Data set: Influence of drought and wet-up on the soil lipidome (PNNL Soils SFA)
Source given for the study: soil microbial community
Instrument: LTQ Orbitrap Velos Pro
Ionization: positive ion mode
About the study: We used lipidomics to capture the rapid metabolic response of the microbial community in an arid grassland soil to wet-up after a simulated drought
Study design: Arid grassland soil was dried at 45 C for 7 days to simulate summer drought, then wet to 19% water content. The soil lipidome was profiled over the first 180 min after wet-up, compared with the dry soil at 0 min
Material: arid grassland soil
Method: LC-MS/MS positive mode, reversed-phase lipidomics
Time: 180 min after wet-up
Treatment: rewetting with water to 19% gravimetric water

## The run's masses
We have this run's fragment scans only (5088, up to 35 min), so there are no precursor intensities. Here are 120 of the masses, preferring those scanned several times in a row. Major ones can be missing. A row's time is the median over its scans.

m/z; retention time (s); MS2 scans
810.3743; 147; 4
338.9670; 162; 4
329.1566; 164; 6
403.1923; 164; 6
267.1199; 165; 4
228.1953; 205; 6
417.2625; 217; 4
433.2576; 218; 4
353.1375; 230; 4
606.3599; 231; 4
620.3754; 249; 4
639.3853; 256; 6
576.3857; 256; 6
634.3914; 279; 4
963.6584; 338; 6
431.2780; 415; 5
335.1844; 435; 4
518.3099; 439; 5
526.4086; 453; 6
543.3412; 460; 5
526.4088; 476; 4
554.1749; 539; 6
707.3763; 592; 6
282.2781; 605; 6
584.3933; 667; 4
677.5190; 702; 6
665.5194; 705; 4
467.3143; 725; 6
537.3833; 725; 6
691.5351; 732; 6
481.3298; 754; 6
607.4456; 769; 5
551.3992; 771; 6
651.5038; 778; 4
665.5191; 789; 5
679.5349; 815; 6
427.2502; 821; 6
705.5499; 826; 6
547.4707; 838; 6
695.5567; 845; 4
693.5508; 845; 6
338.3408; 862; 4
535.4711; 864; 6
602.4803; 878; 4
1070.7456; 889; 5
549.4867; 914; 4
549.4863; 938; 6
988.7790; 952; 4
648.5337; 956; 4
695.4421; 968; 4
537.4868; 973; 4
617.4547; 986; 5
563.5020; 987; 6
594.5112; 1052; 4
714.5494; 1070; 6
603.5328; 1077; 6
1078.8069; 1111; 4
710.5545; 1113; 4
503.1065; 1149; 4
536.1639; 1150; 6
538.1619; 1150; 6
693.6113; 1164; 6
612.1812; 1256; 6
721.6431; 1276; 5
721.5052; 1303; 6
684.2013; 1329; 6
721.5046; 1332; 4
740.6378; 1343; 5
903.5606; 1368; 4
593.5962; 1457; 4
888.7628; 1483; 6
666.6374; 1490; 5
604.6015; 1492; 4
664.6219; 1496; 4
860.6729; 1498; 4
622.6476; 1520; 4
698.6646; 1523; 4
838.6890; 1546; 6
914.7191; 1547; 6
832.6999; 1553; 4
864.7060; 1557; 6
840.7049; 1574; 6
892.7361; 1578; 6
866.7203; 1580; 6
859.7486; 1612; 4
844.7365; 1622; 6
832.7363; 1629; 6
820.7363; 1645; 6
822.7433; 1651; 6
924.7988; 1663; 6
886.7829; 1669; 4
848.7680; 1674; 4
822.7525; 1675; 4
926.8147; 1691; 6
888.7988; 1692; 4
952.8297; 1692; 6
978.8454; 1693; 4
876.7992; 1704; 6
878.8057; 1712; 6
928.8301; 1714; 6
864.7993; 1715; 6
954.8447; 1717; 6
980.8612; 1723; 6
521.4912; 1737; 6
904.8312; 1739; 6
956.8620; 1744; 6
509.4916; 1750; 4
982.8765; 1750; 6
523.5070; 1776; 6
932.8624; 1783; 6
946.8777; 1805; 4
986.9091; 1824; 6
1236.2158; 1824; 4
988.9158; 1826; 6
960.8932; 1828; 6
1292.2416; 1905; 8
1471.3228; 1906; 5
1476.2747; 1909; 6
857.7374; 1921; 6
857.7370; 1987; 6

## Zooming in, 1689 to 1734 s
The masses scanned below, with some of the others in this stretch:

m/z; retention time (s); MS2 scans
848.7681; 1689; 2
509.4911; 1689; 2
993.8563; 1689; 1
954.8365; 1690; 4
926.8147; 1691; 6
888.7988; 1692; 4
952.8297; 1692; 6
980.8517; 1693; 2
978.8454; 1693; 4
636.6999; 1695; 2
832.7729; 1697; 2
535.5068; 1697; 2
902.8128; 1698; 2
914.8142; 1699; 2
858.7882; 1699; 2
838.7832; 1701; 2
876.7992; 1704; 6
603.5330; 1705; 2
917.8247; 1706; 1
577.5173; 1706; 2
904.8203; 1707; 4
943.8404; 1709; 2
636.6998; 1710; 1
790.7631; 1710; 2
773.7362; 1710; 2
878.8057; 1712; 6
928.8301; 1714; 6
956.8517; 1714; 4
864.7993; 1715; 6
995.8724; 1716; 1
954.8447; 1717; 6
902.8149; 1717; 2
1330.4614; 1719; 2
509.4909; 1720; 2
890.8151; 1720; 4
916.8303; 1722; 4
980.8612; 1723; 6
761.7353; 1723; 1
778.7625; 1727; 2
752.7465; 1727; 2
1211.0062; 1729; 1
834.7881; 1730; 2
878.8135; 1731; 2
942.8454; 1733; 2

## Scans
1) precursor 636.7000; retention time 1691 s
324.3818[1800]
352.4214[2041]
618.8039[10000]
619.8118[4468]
Reads as inorganic or metal-containing ion. A better scan would help confirm this.

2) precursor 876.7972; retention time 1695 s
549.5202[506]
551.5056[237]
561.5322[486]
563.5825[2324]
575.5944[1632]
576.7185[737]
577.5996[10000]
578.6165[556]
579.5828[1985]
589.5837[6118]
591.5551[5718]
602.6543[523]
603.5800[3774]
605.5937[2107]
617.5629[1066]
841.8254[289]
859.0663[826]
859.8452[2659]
The ion is C55H106NO6+. A better scan would help confirm this.

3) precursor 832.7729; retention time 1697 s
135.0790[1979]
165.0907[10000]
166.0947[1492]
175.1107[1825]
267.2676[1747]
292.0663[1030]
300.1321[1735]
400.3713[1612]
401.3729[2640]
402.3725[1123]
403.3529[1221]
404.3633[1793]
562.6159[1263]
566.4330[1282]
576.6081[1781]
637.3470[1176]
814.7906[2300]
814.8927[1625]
Best ion formula, uncertain: C53H102NO5+.

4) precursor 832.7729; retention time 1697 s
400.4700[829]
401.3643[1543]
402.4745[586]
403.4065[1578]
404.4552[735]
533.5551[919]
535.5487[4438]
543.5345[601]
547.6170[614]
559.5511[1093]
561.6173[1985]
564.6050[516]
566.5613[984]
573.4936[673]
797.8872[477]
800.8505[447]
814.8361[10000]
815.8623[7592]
Best ion formula, uncertain: C53H102NO5+.

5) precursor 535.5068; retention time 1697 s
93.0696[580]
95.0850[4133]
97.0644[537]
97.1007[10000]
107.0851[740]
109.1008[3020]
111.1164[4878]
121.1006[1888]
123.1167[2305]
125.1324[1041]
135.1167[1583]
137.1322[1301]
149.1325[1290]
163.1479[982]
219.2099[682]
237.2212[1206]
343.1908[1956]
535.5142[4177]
Candidate ion formulas, none certain: C35H67O3+ 0.85. If C35H67O3+: fragment formulas: 237.2212 C16H29O+, 219.2099 C16H27+, 163.1479 C12H19+, 149.1325 C11H17+, 137.1322 C10H17+, 135.1167 C10H15+, 125.1324 C9H17+, 123.1167 C9H15+, 121.1006 C9H13+, 111.1164 C8H15+, 109.1008 C8H13+, 107.0851 C8H11+, 97.1007 C7H13+, 97.0644 C6H9O+, 95.0850 C7H11+, 93.0696 C7H9+. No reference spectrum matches.

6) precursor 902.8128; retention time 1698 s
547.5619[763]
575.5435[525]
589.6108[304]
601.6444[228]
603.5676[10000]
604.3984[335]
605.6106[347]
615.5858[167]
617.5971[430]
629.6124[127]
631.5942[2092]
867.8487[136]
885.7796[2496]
Best ion formula, uncertain: C57H108NO6+.
Peak formulas, by exact mass: 603.5676 C40H75O3+

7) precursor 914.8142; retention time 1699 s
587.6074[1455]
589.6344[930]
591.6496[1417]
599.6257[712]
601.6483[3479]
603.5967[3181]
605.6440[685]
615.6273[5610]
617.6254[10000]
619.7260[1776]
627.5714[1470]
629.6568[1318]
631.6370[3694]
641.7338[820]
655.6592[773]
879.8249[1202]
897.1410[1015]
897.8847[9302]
Best ion formula, uncertain: C58H108NO6+.

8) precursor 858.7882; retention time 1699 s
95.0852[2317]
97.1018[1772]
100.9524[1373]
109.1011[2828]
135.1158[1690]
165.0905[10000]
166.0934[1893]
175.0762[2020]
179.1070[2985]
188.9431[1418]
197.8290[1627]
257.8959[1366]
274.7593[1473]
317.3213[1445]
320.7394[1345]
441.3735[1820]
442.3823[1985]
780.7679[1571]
Best ion formula, uncertain: C55H104NO5+.

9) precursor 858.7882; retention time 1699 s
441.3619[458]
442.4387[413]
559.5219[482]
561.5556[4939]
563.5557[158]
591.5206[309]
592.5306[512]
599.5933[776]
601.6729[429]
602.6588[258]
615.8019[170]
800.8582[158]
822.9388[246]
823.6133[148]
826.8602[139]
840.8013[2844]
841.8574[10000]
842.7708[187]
Best ion formula, uncertain: C55H104NO5+. A better scan would help confirm this.

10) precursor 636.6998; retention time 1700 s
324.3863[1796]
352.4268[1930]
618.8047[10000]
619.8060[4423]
Reads as inorganic or metal-containing ion. A better scan would help confirm this.

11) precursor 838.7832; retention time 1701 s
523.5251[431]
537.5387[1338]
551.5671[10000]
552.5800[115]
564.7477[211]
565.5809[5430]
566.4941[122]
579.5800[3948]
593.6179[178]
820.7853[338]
Best ion formula, uncertain: C52H104NO6+. A better scan would help confirm this.

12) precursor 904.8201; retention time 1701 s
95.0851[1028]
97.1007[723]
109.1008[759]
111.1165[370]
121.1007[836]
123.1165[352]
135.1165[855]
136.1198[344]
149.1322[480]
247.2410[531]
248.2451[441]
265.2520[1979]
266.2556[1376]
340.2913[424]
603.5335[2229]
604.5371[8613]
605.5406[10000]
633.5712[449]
The ion is C57H108NO6+. The selected precursor is its M+2 isotope peak.

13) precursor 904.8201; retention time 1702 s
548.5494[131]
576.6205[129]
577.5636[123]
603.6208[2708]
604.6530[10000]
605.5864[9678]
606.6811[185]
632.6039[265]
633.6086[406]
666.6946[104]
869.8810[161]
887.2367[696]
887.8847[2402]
Best ion formula, uncertain: C57H108NO6+. The selected precursor is its M+2 isotope peak.

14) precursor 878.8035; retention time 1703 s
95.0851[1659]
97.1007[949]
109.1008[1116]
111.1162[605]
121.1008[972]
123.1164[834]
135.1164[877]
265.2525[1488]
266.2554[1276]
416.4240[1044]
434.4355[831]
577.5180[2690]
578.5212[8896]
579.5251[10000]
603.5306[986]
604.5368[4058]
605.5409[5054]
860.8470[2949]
Best ion formula, uncertain: C55H106NO6+. The selected precursor is its M+2 isotope peak.

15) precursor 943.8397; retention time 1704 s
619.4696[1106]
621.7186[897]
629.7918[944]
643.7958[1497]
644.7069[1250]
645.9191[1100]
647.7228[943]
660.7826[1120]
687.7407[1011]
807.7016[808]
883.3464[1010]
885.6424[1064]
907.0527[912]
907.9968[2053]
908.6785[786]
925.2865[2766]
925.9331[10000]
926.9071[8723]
Best ion formula, uncertain: C59H111N2O6+. Another ion of the same compound would help confirm this.

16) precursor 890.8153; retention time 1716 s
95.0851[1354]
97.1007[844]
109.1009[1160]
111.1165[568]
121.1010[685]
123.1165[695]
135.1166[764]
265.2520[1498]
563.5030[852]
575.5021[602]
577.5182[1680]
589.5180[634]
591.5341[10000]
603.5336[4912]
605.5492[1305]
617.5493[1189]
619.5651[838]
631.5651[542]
[M+NH4]+ of TG 53:2, C56H104O6 (rule-based lipid annotation).
Peak formulas, by exact mass: 95.0851 C7H11+; 97.1007 C7H13+; 109.1009 C8H13+; 111.1165 C8H15+; 121.1010 C9H13+; 123.1165 C9H15+; 135.1166 C10H15+; 265.2520 C18H33O+; 563.5030 C36H67O4+; 575.5021 C37H67O4+; 577.5182 C37H69O4+; 589.5180 C38H69O4+; 591.5341 C38H71O4+; 603.5336 C39H71O4+; 605.5492 C39H73O4+; 617.5493 C40H73O4+; 619.5651 C40H75O4+; 631.5651 C41H75O4+

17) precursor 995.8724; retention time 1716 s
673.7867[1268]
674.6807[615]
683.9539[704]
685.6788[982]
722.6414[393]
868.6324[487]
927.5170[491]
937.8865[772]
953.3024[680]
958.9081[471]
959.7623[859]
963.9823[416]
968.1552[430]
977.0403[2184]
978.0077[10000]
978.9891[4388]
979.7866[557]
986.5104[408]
Best ion formula, uncertain: C63H115N2O6+. Another ion of the same compound would help confirm this.

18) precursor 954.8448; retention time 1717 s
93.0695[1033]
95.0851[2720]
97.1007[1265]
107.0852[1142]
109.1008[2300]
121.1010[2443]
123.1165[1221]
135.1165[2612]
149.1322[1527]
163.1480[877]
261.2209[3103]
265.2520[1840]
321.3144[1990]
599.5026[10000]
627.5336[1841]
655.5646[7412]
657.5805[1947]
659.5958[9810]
Level 3: TG 58:5 | C61H108O6 | [M+NH4]+.
Peak formulas, by exact mass: 93.0695 C7H9+; 95.0851 C7H11+; 97.1007 C7H13+; 107.0852 C8H11+; 109.1008 C8H13+; 121.1010 C9H13+; 123.1165 C9H15+; 135.1165 C10H15+; 149.1322 C11H17+; 163.1480 C12H19+; 261.2209 C18H29O+; 265.2520 C18H33O+; 321.3144 C22H41O+; 599.5026 C39H67O4+; 627.5336 C41H71O4+; 655.5646 C43H75O4+; 657.5805 C43H77O4+; 659.5958 C43H79O4+

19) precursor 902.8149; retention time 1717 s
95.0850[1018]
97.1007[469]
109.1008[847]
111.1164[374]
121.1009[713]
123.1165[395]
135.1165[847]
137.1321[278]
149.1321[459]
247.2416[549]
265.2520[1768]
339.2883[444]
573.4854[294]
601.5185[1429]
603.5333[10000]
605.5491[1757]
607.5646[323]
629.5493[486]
Level 3: TG 54:3 | C57H104O6 | [M+NH4]+.
Peak formulas, by exact mass: 95.0850 C7H11+; 97.1007 C7H13+; 109.1008 C8H13+; 121.1009 C9H13+; 135.1165 C10H15+; 149.1321 C11H17+; 247.2416 C18H31+; 265.2520 C18H33O+; 339.2883 C21H39O3+; 601.5185 C39H69O4+; 603.5333 C39H71O4+; 605.5491 C39H73O4+; 629.5493 C41H73O4+

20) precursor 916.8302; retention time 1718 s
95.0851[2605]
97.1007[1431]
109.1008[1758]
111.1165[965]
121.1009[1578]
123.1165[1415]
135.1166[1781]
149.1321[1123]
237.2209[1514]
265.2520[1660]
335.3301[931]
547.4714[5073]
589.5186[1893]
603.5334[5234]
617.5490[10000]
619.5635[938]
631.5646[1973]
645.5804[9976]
Lipid: TG 55:3 (C58H106O6, [M+NH4]+).
Peak formulas, by exact mass: 95.0851 C7H11+; 97.1007 C7H13+; 109.1008 C8H13+; 111.1165 C8H15+; 121.1009 C9H13+; 123.1165 C9H15+; 135.1166 C10H15+; 149.1321 C11H17+; 237.2209 C16H29O+; 265.2520 C18H33O+; 335.3301 C23H43O+; 547.4714 C35H63O4+; 589.5186 C38H69O4+; 603.5334 C39H71O4+; 617.5490 C40H73O4+; 619.5635 C40H75O4+; 631.5646 C41H75O4+; 645.5804 C42H77O4+

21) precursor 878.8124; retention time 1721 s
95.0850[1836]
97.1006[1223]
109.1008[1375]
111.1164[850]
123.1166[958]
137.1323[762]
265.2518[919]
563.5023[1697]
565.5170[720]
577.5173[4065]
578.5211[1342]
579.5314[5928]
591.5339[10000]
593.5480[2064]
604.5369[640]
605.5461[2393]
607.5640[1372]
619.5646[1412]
Level 3: TG 52:1 | C55H104O6 | [M+NH4]+.
Peak formulas, by exact mass: 95.0850 C7H11+; 97.1006 C7H13+; 109.1008 C8H13+; 111.1164 C8H15+; 123.1166 C9H15+; 137.1323 C10H17+; 265.2518 C18H33O+; 563.5023 C36H67O4+; 565.5170 C36H69O4+; 577.5173 C37H69O4+; 579.5314 C37H71O4+; 591.5339 C38H71O4+; 593.5480 C38H73O4+; 607.5640 C39H75O4+; 619.5646 C40H75O4+

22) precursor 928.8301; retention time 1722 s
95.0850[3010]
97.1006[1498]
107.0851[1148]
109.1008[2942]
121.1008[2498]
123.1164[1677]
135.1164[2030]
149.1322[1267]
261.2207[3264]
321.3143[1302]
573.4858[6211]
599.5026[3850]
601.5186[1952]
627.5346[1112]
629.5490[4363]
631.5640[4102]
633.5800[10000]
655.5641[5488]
triacylglycerol; TG 56:4; C59H106O6; [M+NH4]+. Only the total of carbons and double bonds is known.
Peak formulas, by exact mass: 95.0850 C7H11+; 97.1006 C7H13+; 107.0851 C8H11+; 109.1008 C8H13+; 121.1008 C9H13+; 123.1164 C9H15+; 135.1164 C10H15+; 149.1322 C11H17+; 261.2207 C18H29O+; 321.3143 C22H41O+; 573.4858 C37H65O4+; 599.5026 C39H67O4+; 601.5186 C39H69O4+; 627.5346 C41H71O4+; 629.5490 C41H73O4+; 631.5640 C41H75O4+; 633.5800 C41H77O4+; 655.5641 C43H75O4+

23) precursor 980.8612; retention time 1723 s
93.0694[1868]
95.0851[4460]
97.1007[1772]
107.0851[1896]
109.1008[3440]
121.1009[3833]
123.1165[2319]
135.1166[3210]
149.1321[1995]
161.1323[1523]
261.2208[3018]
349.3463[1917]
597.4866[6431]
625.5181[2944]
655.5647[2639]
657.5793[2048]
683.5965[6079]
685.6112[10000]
Level 3: TG 60:6 | C63H110O6 | [M+NH4]+.
Peak formulas, by exact mass: 93.0694 C7H9+; 95.0851 C7H11+; 97.1007 C7H13+; 107.0851 C8H11+; 109.1008 C8H13+; 121.1009 C9H13+; 123.1165 C9H15+; 135.1166 C10H15+; 149.1321 C11H17+; 161.1323 C12H17+; 261.2208 C18H29O+; 349.3463 C24H45O+; 597.4866 C39H65O4+; 625.5181 C41H69O4+; 655.5647 C43H75O4+; 657.5793 C43H77O4+; 683.5965 C45H79O4+; 685.6112 C45H81O4+

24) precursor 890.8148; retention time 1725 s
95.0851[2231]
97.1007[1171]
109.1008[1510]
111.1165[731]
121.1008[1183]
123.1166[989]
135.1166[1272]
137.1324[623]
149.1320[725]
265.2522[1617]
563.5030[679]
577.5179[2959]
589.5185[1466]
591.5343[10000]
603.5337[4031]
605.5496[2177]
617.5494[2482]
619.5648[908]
Level 3: TG 53:2 | C56H104O6 | [M+NH4]+.
Peak formulas, by exact mass: 95.0851 C7H11+; 97.1007 C7H13+; 109.1008 C8H13+; 111.1165 C8H15+; 121.1008 C9H13+; 123.1166 C9H15+; 135.1166 C10H15+; 137.1324 C10H17+; 149.1320 C11H17+; 265.2522 C18H33O+; 563.5030 C36H67O4+; 577.5179 C37H69O4+; 589.5185 C38H69O4+; 591.5343 C38H71O4+; 603.5337 C39H71O4+; 605.5496 C39H73O4+; 617.5494 C40H73O4+; 619.5648 C40H75O4+

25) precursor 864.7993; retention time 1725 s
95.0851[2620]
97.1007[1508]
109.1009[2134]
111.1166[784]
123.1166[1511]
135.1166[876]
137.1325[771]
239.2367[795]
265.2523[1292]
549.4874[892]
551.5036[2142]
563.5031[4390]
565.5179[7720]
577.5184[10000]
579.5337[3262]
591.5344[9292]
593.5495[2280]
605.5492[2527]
triacylglycerol; TG 51:1; C54H102O6; [M+NH4]+.
Peak formulas, by exact mass: 95.0851 C7H11+; 97.1007 C7H13+; 109.1009 C8H13+; 111.1166 C8H15+; 123.1166 C9H15+; 135.1166 C10H15+; 137.1325 C10H17+; 239.2367 C16H31O+; 265.2523 C18H33O+; 549.4874 C35H65O4+; 551.5036 C35H67O4+; 563.5031 C36H67O4+; 565.5179 C36H69O4+; 577.5184 C37H69O4+; 579.5337 C37H71O4+; 591.5344 C38H71O4+; 593.5495 C38H73O4+; 605.5492 C39H73O4+

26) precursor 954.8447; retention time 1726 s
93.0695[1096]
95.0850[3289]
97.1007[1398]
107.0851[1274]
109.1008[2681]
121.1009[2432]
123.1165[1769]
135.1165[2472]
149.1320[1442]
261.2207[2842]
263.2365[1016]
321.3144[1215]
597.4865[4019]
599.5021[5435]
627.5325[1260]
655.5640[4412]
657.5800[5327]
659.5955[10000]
Lipid: TG 58:5 (C61H108O6, [M+NH4]+).
Peak formulas, by exact mass: 93.0695 C7H9+; 95.0850 C7H11+; 97.1007 C7H13+; 107.0851 C8H11+; 109.1008 C8H13+; 121.1009 C9H13+; 123.1165 C9H15+; 135.1165 C10H15+; 149.1320 C11H17+; 261.2207 C18H29O+; 263.2365 C18H31O+; 321.3144 C22H41O+; 597.4865 C39H65O4+; 599.5021 C39H67O4+; 627.5325 C41H71O4+; 655.5640 C43H75O4+; 657.5800 C43H77O4+; 659.5955 C43H79O4+

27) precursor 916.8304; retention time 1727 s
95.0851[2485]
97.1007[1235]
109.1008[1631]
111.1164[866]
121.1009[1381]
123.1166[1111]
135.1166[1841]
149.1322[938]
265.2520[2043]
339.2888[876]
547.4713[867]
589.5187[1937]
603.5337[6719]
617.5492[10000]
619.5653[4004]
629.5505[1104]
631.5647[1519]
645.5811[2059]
Level 3: TG 55:3 | C58H106O6 | [M+NH4]+.
Peak formulas, by exact mass: 95.0851 C7H11+; 97.1007 C7H13+; 109.1008 C8H13+; 111.1164 C8H15+; 121.1009 C9H13+; 123.1166 C9H15+; 135.1166 C10H15+; 149.1322 C11H17+; 265.2520 C18H33O+; 339.2888 C21H39O3+; 547.4713 C35H63O4+; 589.5187 C38H69O4+; 603.5337 C39H71O4+; 617.5492 C40H73O4+; 619.5653 C40H75O4+; 629.5505 C41H73O4+; 631.5647 C41H75O4+; 645.5811 C42H77O4+

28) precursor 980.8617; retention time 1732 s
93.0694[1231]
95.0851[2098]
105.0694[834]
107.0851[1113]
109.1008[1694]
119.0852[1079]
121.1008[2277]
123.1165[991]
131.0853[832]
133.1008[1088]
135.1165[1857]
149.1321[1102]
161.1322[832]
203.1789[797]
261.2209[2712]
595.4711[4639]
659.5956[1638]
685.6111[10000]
triacylglycerol; TG 60:6; C63H110O6; [M+NH4]+.
Peak formulas, by exact mass: 93.0694 C7H9+; 95.0851 C7H11+; 105.0694 C8H9+; 107.0851 C8H11+; 109.1008 C8H13+; 119.0852 C9H11+; 121.1008 C9H13+; 123.1165 C9H15+; 131.0853 C10H11+; 133.1008 C10H13+; 135.1165 C10H15+; 149.1321 C11H17+; 161.1322 C12H17+; 203.1789 C15H23+; 261.2209 C18H29O+; 595.4711 C39H63O4+; 659.5956 C43H79O4+; 685.6111 C45H81O4+

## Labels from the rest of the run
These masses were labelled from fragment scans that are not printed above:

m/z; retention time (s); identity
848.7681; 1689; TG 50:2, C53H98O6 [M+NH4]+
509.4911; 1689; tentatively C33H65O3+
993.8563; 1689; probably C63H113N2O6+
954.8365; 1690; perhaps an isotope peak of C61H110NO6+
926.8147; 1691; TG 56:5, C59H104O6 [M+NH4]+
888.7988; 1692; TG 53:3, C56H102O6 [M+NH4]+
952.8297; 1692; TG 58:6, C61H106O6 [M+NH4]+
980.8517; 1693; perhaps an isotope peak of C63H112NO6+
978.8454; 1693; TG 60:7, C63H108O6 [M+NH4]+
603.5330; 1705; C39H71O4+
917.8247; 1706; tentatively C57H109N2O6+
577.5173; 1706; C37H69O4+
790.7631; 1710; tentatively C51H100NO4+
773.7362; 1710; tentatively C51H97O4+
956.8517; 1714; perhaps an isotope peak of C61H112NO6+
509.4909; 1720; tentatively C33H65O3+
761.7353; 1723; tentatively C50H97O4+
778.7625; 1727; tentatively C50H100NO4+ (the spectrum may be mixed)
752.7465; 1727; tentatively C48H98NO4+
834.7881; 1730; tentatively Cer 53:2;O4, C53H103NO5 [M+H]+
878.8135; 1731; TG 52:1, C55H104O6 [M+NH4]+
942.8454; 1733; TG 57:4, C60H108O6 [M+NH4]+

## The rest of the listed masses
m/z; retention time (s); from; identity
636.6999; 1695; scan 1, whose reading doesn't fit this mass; unlabelled
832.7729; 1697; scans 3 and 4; tentatively C53H102NO5+
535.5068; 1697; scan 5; unlabelled
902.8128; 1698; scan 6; tentatively C57H108NO6+
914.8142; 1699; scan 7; tentatively C58H108NO6+
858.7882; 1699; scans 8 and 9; tentatively C55H104NO5+
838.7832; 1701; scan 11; tentatively C52H104NO6+
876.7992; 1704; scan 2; probably C55H106NO6+
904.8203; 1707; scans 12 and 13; perhaps an isotope peak of C57H108NO6+
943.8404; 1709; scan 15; tentatively C59H111N2O6+
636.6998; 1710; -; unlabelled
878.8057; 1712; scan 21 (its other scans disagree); TG 52:1, C55H104O6 [M+NH4]+
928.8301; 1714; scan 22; TG 56:4, C59H106O6 [M+NH4]+
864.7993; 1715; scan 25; TG 51:1, C54H102O6 [M+NH4]+
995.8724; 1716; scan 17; tentatively C63H115N2O6+
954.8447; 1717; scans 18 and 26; TG 58:5, C61H108O6 [M+NH4]+
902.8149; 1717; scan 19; TG 54:3, C57H104O6 [M+NH4]+
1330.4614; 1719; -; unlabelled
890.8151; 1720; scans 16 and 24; TG 53:2, C56H104O6 [M+NH4]+
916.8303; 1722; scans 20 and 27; TG 55:3, C58H106O6 [M+NH4]+
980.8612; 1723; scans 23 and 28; TG 60:6, C63H110O6 [M+NH4]+
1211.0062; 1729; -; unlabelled